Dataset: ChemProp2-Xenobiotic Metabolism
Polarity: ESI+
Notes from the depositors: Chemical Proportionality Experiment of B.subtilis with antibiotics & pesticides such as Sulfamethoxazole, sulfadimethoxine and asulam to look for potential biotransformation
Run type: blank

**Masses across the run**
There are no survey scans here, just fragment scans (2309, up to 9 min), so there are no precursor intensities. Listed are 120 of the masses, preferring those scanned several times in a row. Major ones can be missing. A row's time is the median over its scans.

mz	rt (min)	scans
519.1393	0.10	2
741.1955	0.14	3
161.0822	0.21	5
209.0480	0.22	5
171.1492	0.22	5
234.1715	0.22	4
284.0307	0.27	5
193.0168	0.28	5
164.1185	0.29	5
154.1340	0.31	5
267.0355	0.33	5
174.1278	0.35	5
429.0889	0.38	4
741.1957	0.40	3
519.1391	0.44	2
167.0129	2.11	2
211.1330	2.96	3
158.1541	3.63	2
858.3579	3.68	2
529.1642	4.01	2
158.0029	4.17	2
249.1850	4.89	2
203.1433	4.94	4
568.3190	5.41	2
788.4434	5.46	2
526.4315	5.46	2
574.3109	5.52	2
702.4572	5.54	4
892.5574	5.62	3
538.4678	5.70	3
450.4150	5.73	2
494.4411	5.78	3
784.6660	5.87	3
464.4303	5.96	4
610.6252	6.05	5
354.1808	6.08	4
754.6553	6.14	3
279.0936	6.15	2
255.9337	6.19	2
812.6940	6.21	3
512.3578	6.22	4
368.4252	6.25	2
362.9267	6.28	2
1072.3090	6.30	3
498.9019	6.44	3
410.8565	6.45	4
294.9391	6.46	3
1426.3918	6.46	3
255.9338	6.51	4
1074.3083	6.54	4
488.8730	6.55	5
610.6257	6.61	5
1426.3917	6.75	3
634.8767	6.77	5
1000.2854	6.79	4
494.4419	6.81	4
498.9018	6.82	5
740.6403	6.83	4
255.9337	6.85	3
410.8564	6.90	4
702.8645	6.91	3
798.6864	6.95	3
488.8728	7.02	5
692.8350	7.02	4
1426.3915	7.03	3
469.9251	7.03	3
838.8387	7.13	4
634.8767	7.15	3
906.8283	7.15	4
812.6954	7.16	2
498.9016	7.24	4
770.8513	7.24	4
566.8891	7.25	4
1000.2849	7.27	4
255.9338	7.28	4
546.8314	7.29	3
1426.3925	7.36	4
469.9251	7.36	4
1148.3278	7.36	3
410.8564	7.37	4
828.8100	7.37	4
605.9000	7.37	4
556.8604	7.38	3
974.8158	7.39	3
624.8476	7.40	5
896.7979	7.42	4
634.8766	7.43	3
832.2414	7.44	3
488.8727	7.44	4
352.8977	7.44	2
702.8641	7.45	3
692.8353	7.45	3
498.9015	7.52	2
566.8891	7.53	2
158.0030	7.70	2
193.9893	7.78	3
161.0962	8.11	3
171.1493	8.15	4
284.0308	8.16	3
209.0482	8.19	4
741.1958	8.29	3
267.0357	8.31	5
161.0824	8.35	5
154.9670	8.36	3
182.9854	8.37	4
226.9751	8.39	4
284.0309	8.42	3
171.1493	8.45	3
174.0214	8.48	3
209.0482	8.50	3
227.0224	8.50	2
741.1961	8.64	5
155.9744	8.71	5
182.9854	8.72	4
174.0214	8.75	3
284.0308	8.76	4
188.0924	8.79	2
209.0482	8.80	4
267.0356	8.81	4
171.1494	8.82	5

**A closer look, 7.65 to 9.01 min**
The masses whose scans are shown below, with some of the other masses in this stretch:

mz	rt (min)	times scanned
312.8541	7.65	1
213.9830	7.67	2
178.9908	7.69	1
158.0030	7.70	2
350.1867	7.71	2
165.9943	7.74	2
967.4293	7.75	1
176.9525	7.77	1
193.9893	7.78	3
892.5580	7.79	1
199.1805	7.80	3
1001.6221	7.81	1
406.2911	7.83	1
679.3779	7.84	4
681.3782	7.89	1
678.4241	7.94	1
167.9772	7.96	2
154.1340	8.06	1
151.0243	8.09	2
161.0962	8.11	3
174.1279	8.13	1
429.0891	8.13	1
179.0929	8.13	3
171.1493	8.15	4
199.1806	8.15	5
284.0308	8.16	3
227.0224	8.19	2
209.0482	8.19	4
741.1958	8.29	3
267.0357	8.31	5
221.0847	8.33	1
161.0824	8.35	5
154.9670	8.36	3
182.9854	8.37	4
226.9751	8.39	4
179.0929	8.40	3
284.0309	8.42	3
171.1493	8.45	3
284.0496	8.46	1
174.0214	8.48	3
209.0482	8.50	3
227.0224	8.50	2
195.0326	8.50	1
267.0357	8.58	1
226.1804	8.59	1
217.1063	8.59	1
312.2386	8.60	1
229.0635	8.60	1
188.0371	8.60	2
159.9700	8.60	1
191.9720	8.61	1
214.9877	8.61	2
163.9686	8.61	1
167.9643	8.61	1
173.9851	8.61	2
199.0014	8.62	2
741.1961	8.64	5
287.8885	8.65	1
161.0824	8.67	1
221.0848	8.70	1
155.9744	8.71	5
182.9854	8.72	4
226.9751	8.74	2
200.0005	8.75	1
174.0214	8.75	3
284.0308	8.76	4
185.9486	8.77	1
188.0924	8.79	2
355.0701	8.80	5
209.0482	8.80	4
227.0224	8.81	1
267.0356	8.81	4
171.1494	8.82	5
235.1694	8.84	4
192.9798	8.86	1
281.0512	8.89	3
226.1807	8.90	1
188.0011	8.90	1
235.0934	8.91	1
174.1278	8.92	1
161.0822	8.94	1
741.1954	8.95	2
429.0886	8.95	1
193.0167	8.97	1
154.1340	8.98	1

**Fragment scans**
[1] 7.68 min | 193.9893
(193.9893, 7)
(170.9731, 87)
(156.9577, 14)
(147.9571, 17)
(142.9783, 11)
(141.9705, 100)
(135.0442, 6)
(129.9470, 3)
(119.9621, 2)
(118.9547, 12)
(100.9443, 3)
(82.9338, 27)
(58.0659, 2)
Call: Reads as inorganic or metal-containing ion. Estimated probability 0.80.

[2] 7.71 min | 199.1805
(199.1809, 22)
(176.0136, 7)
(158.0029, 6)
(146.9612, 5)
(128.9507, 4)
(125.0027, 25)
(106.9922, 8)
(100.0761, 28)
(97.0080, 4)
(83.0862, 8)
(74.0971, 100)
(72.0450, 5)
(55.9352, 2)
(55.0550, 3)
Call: Likely formula C11H22N2O ([M+H]+, ion C11H23N2O+). Estimated probability 0.91. Class: Organic carbonic acids and derivatives.
Fragment ions: 199.1809 C11H23N2O+ precursor; 100.0761 C5H10NO+ loss of C6H13N; 83.0862 C6H11+; 74.0971 C4H12N+; 72.0450 C3H6NO+
Ranked candidates for C11H22N2O [M+H]+: 3-cyclohexyl-1,1-diethylurea, CCN(CC)C(=O)NC1CCCCC1, p=36%; not listed, p=64%

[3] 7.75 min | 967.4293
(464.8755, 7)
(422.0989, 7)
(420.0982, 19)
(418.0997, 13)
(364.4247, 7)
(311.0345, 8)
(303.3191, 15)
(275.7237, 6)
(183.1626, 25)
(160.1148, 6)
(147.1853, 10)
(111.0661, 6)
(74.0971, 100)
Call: By mass alone: 111.0661 C4H7N4+, 74.0971 C4H12N+. No confident formula. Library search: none.

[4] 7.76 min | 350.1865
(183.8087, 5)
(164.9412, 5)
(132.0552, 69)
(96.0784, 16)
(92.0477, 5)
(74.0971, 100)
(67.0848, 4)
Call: By mass alone: 132.0552 C7H6N3+, 74.0971 C4H12N+. No confident formula. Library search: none.

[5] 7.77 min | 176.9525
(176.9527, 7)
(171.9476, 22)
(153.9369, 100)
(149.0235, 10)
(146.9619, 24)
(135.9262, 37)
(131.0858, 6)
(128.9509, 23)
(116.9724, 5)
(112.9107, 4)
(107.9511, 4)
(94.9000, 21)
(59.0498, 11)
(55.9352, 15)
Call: Reads as inorganic or metal-containing ion. Estimated probability 0.80.

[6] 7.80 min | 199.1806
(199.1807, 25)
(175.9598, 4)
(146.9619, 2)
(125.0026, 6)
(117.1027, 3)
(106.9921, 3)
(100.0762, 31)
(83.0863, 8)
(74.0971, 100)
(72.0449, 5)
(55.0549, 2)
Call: Likely formula C11H22N2O ([M+H]+, ion C11H23N2O+). Estimated probability 0.95. Class: Organic carbonic acids and derivatives.
Fragment ions: 199.1807 C11H23N2O+ precursor; 100.0762 C5H10NO+ loss of C6H13N; 83.0863 C6H11+; 74.0971 C4H12N+; 72.0449 C3H6NO+
Ranked candidates for C11H22N2O [M+H]+: 3-cyclohexyl-1,1-diethylurea, CCN(CC)C(=O)NC1CCCCC1, p=20%; not listed, p=80%

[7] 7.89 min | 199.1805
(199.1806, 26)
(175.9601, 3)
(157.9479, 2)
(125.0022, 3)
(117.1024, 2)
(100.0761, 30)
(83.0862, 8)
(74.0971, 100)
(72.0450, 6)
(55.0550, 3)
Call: Likely formula C11H22N2O ([M+H]+, ion C11H23N2O+). Estimated probability 0.96. Class: Organic carbonic acids and derivatives.
Fragment ions: 199.1806 C11H23N2O+ precursor; 100.0761 C5H10NO+ loss of C6H13N; 83.0862 C6H11+; 74.0971 C4H12N+; 72.0450 C3H6NO+
Ranked candidates for C11H22N2O [M+H]+: 3-cyclohexyl-1,1-diethylurea, CCN(CC)C(=O)NC1CCCCC1, p=20%; not listed, p=80%

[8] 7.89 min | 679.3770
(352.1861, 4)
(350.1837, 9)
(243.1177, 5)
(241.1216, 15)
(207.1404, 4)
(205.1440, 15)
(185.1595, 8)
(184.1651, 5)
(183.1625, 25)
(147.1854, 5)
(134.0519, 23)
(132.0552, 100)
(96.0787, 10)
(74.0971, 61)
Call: By mass alone: 132.0552 C7H6N3+, 74.0971 C4H12N+. No confident formula. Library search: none.

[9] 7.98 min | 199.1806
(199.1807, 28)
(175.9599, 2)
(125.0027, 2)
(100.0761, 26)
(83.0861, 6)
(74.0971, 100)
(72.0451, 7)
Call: Likely formula C11H22N2O ([M+H]+, ion C11H23N2O+). Estimated probability 0.96. Class: Organic carbonic acids and derivatives.
Fragment ions: 199.1807 C11H23N2O+ precursor; 100.0761 C5H10NO+ loss of C6H13N; 83.0861 C6H11+; 74.0971 C4H12N+; 72.0451 C3H6NO+
Ranked candidates for C11H22N2O [M+H]+: 3-cyclohexyl-1,1-diethylurea, CCN(CC)C(=O)NC1CCCCC1, p=20%; not listed, p=80%

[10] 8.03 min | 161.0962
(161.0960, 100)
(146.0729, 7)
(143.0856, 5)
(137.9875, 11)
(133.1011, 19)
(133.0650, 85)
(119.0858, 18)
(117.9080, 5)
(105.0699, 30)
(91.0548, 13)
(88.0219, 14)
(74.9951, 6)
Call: Composition C11H13O+; not identified further. Estimated probability 1.00.
Fragment ions: 161.0960 C11H13O+ precursor; 143.0856 C11H11+ loss of H2O; 133.1011 C10H13+ loss of CO; 133.0650 C9H9O+ loss of C2H4; 119.0858 C9H11+ loss of C2H2O; 105.0699 C8H9+ loss of C3H4O; 91.0548 C7H7+ loss of C4H6O

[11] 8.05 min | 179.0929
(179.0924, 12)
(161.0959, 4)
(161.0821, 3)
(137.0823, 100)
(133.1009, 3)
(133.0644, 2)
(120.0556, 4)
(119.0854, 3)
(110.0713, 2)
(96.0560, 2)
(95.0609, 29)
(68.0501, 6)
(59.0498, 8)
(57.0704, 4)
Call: Composition C8H11N4O+; not identified further. Estimated probability 1.00.
Fragment ions: 179.0924 C8H11N4O+ precursor; 137.0823 C6H9N4+ loss of C2H2O; 95.0609 C5H7N2+ loss of C3H4N2O; 68.0501 C4H6N+; 59.0498 C3H7O+; 57.0704 C4H9+

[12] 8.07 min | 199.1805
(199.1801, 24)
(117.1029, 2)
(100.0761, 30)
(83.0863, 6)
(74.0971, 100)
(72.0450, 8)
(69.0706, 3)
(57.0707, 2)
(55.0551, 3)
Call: Likely formula C11H22N2O ([M+H]+, ion C11H23N2O+). Estimated probability 0.96. Class: Organic carbonic acids and derivatives.
Fragment ions: 199.1801 C11H23N2O+ precursor; 100.0761 C5H10NO+ loss of C6H13N; 83.0863 C6H11+; 74.0971 C4H12N+; 72.0450 C3H6NO+
Ranked candidates for C11H22N2O [M+H]+: 3-cyclohexyl-1,1-diethylurea, CCN(CC)C(=O)NC1CCCCC1, p=20%; not listed, p=80%

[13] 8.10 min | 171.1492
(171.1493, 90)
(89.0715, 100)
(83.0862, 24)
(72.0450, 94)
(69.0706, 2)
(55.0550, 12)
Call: Likely formula C9H18N2O ([M+H]+, ion C9H19N2O+). Estimated probability 0.90.
Fragment ions: 171.1493 C9H19N2O+ precursor; 89.0715 C3H9N2O+ loss of C6H10; 83.0862 C6H11+ loss of C3H8N2O; 72.0450 C3H6NO+ loss of C6H13N; 55.0550 C4H7+
Ranked candidates for C9H18N2O [M+H]+: 3-Cyclohexyl-1,1-dimethylurea, CN(C)C(=O)NC1CCCCC1, p=14%; not listed, p=86%

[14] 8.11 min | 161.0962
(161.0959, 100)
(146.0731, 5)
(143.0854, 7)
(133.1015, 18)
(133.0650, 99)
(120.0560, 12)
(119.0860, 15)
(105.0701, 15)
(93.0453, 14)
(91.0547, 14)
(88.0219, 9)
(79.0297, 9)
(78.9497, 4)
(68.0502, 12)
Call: Composition C11H13O+; not identified further. Estimated probability 1.00.
Fragment ions: 161.0959 C11H13O+ precursor; 143.0854 C11H11+ loss of H2O; 133.1015 C10H13+ loss of CO; 133.0650 C9H9O+ loss of C2H4; 119.0860 C9H11+ loss of C2H2O; 105.0701 C8H9+ loss of C3H4O; 91.0547 C7H7+ loss of C4H6O

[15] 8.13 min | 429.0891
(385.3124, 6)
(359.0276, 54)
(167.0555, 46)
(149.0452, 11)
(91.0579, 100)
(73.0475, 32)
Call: Reads as siloxane background ion. Estimated probability 0.95.

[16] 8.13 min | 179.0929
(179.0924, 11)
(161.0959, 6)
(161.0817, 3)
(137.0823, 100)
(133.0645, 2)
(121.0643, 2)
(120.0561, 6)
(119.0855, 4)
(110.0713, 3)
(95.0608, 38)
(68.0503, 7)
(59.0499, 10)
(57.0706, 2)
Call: Composition C8H11N4O+; not identified further. Estimated probability 1.00.
Fragment ions: 179.0924 C8H11N4O+ precursor; 137.0823 C6H9N4+ loss of C2H2O; 120.0561 C6H6N3+ loss of C2H5NO; 95.0608 C5H7N2+ loss of C3H4N2O; 68.0503 C4H6N+; 59.0499 C3H7O+

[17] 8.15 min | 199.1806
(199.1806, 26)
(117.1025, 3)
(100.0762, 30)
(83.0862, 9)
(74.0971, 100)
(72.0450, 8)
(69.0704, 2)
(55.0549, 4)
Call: Likely formula C11H22N2O ([M+H]+, ion C11H23N2O+). Estimated probability 0.96. Class: Organic carbonic acids and derivatives.
Fragment ions: 199.1806 C11H23N2O+ precursor; 100.0762 C5H10NO+ loss of C6H13N; 83.0862 C6H11+; 74.0971 C4H12N+; 72.0450 C3H6NO+
Ranked candidates for C11H22N2O [M+H]+: 3-cyclohexyl-1,1-diethylurea, CCN(CC)C(=O)NC1CCCCC1, p=20%; not listed, p=80%

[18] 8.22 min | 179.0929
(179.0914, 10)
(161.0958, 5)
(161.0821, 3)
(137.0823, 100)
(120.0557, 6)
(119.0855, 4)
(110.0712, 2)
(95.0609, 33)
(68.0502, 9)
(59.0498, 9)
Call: Composition C8H11N4O+; not identified further. Estimated probability 1.00.
Fragment ions: 179.0914 C8H11N4O+ precursor; 137.0823 C6H9N4+ loss of C2H2O; 120.0557 C6H6N3+ loss of C2H5NO; 95.0609 C5H7N2+ loss of C3H4N2O; 68.0502 C4H6N+; 59.0498 C3H7O+

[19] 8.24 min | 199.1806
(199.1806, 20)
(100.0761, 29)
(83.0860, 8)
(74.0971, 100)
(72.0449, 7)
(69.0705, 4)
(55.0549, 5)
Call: Likely formula C11H22N2O ([M+H]+, ion C11H23N2O+). Estimated probability 0.96. Class: Organic carbonic acids and derivatives.
Fragment ions: 199.1806 C11H23N2O+ precursor; 100.0761 C5H10NO+ loss of C6H13N; 83.0860 C6H11+; 74.0971 C4H12N+; 72.0449 C3H6NO+; 69.0705 C5H9+; 55.0549 C4H7+
Ranked candidates for C11H22N2O [M+H]+: 3-cyclohexyl-1,1-diethylurea, CCN(CC)C(=O)NC1CCCCC1, p=20%; not listed, p=80%

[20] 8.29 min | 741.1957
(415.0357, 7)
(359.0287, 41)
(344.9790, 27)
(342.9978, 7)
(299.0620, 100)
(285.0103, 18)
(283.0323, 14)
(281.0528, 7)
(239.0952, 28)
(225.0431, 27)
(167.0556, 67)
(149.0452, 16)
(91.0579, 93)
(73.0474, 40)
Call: Reads as siloxane background ion. Estimated probability 0.95.

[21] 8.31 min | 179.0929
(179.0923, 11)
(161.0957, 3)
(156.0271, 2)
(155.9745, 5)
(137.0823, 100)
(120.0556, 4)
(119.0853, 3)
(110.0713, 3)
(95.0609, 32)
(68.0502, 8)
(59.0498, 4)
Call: Composition C8H11N4O+; not identified further. Estimated probability 1.00.
Fragment ions: 179.0923 C8H11N4O+ precursor; 137.0823 C6H9N4+ loss of C2H2O; 120.0556 C6H6N3+ loss of C2H5NO; 95.0609 C5H7N2+ loss of C3H4N2O; 68.0502 C4H6N+

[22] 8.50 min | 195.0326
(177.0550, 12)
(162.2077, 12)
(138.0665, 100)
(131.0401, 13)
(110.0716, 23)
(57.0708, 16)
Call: By mass alone: 57.0708 C4H9+. No confident formula. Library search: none.

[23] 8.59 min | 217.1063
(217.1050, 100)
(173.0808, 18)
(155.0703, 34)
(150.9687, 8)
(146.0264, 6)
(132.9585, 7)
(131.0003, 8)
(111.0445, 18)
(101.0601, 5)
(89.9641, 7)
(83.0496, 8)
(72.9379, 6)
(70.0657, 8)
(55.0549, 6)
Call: By mass alone: 111.0445 C6H7O2+, 101.0601 C5H9O2+, 83.0496 C5H7O+, 70.0657 C4H8N+, 55.0549 C4H7+. No confident formula. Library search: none.

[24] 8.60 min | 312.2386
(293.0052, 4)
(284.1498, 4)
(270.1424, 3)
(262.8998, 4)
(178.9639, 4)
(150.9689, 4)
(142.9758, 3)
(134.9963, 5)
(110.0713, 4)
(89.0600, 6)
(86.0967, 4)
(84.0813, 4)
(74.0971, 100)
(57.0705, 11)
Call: By mass alone: 89.0600 C4H9O2+, 74.0971 C4H12N+, 57.0705 C4H9+. No confident formula. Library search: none.

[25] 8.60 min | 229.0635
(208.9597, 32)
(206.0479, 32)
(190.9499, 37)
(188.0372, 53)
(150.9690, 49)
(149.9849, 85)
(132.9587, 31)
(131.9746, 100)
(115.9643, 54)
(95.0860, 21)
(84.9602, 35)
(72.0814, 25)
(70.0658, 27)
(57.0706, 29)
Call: Reads as iron adduct ion (FeC8H17N2O2+). Estimated probability 0.73.

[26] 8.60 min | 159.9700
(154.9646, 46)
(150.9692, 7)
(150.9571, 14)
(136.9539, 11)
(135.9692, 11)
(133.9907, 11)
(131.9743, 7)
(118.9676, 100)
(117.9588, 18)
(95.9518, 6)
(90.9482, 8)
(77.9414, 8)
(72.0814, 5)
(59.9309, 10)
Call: Reads as inorganic or metal-containing ion. Estimated probability 0.80.

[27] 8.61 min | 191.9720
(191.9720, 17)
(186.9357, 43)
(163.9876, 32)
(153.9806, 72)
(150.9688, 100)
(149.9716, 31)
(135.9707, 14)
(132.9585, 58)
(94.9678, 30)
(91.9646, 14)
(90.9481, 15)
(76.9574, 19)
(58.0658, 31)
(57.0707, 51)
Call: Reads as inorganic or metal-containing ion. Estimated probability 0.65.

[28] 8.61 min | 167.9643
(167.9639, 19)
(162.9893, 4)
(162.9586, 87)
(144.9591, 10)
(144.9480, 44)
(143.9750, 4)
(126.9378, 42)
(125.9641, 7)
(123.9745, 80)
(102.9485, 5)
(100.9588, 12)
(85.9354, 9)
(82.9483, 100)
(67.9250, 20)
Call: Reads as inorganic or metal-containing ion. Estimated probability 0.80.

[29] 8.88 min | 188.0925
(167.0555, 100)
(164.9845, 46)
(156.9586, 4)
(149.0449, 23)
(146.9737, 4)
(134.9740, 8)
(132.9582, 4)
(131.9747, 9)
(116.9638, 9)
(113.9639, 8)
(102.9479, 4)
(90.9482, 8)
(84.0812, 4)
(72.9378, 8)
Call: Reads as siloxane background ion. Estimated probability 0.95.

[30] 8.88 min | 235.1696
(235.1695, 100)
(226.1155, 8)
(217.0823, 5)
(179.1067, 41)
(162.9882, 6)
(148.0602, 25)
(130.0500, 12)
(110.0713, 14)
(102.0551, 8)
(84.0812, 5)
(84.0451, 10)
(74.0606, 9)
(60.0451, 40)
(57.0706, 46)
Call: Precursor loses C4H8 to 179.1067. By mass alone: 84.0812 C5H10N+, 57.0706 C4H9+. No confident formula. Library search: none.

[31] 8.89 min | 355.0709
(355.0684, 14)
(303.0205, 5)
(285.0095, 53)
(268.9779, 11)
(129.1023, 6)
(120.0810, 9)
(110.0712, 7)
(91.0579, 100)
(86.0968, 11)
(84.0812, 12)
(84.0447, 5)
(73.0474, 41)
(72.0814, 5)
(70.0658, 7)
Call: Reads as siloxane background ion. Estimated probability 0.95.

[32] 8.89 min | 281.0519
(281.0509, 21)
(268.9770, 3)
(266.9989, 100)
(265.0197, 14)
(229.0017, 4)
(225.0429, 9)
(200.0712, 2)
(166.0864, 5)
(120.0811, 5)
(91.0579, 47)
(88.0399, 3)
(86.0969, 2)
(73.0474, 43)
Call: Reads as siloxane background ion. Estimated probability 0.95.

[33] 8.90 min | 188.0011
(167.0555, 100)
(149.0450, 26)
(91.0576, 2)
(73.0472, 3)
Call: Reads as siloxane background ion. Estimated probability 0.95.

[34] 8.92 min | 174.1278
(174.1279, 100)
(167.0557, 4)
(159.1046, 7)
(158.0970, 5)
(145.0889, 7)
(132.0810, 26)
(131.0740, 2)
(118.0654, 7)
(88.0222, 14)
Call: [M+H]+ of C12H15N; probably 2,2,4-Trimethyl-1,2-dihydroquinoline, CC1=CC(C)(C)Nc2ccccc21 or a near isomer. Estimated probability 0.71.
Fragment ions: 174.1279 C12H16N+ precursor; 159.1046 C11H13N+•; 158.0970 C11H12N+ loss of CH4; 145.0889 C10H11N+•; 132.0810 C9H10N+ loss of C3H6; 118.0654 C8H8N+ loss of C4H8
Ranked candidates for C12H15N [M+H]+: 2,2,4-Trimethyl-1,2-dihydroquinoline, CC1=CC(C)(C)Nc2ccccc21, p=42%; not listed, p=58%

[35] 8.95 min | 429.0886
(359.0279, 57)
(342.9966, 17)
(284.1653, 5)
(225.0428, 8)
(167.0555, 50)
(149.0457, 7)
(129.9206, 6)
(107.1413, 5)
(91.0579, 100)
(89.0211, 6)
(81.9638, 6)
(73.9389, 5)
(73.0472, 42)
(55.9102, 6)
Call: Reads as siloxane background ion. Estimated probability 0.95.

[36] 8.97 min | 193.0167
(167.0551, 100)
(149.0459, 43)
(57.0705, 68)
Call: Reads as siloxane background ion. Estimated probability 0.95.

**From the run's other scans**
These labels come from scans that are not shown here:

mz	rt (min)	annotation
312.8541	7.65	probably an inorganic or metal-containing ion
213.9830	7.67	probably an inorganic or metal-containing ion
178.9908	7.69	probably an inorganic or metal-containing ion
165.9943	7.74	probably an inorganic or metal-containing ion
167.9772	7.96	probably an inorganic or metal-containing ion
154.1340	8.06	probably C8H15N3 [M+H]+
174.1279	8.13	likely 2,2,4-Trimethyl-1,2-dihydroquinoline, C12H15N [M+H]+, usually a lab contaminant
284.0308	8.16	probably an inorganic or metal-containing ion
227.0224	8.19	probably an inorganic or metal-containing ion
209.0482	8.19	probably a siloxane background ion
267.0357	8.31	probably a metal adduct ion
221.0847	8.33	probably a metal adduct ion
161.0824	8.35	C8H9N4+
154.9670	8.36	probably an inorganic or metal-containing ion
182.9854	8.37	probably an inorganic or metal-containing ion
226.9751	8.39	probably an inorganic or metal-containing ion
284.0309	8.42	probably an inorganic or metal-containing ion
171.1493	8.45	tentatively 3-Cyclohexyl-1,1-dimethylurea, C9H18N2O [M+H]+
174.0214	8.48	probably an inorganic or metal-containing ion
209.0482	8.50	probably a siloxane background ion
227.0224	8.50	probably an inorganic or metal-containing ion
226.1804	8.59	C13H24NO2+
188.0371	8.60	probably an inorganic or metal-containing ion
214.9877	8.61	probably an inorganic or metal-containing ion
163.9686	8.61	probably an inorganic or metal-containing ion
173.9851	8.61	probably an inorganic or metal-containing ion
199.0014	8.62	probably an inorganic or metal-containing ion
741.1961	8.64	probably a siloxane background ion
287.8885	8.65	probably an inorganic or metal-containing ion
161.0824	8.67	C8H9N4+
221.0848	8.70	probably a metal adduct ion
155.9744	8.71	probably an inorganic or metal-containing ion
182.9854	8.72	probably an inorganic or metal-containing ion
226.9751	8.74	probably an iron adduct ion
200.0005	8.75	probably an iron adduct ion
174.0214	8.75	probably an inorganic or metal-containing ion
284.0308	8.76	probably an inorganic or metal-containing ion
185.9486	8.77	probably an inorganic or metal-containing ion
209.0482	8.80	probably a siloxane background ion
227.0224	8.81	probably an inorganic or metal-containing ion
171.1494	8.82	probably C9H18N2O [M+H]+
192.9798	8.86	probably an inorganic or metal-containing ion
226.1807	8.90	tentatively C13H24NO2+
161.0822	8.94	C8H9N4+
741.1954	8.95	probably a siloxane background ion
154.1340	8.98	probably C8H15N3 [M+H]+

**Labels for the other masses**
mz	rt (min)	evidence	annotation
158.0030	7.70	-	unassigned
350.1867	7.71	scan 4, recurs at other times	unassigned (perhaps background, or a peak's tail)
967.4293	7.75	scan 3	unassigned
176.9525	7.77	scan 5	probably an inorganic or metal-containing ion
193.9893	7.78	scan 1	probably an inorganic or metal-containing ion
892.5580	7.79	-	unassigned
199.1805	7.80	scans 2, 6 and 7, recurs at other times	probably C11H22N2O [M+H]+ (perhaps background, or a peak's tail)
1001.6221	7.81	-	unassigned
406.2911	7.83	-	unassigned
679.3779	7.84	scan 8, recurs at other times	unassigned (perhaps background, or a peak's tail)
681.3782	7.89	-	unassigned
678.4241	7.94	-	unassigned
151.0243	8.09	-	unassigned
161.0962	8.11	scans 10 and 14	C11H13O+
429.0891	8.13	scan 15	probably a siloxane background ion
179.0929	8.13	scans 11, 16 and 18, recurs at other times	C8H11N4O+ (perhaps background, or a peak's tail)
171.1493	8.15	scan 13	probably C9H18N2O [M+H]+
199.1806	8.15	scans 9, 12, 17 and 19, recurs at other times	probably C11H22N2O [M+H]+ (perhaps background, or a peak's tail)
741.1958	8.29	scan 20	probably a siloxane background ion
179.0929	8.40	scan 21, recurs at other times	C8H11N4O+ (perhaps background, or a peak's tail)
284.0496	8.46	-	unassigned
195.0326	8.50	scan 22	unassigned
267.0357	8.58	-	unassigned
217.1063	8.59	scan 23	unassigned
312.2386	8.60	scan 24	unassigned
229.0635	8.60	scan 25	probably an iron adduct ion
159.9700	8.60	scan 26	probably an inorganic or metal-containing ion
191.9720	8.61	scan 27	probably an inorganic or metal-containing ion
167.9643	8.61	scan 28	probably an inorganic or metal-containing ion
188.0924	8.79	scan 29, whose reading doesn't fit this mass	unassigned
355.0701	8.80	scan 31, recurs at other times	probably a siloxane background ion (perhaps background, or a peak's tail)
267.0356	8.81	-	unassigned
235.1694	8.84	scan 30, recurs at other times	unassigned (perhaps background, or a peak's tail)
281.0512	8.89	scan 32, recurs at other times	probably a siloxane background ion (perhaps background, or a peak's tail)
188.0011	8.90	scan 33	probably a siloxane background ion
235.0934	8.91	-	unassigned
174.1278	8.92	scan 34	likely 2,2,4-Trimethyl-1,2-dihydroquinoline or an isomer, C12H15N [M+H]+, usually a lab contaminant
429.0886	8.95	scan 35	probably a siloxane background ion
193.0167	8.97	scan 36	probably a siloxane background ion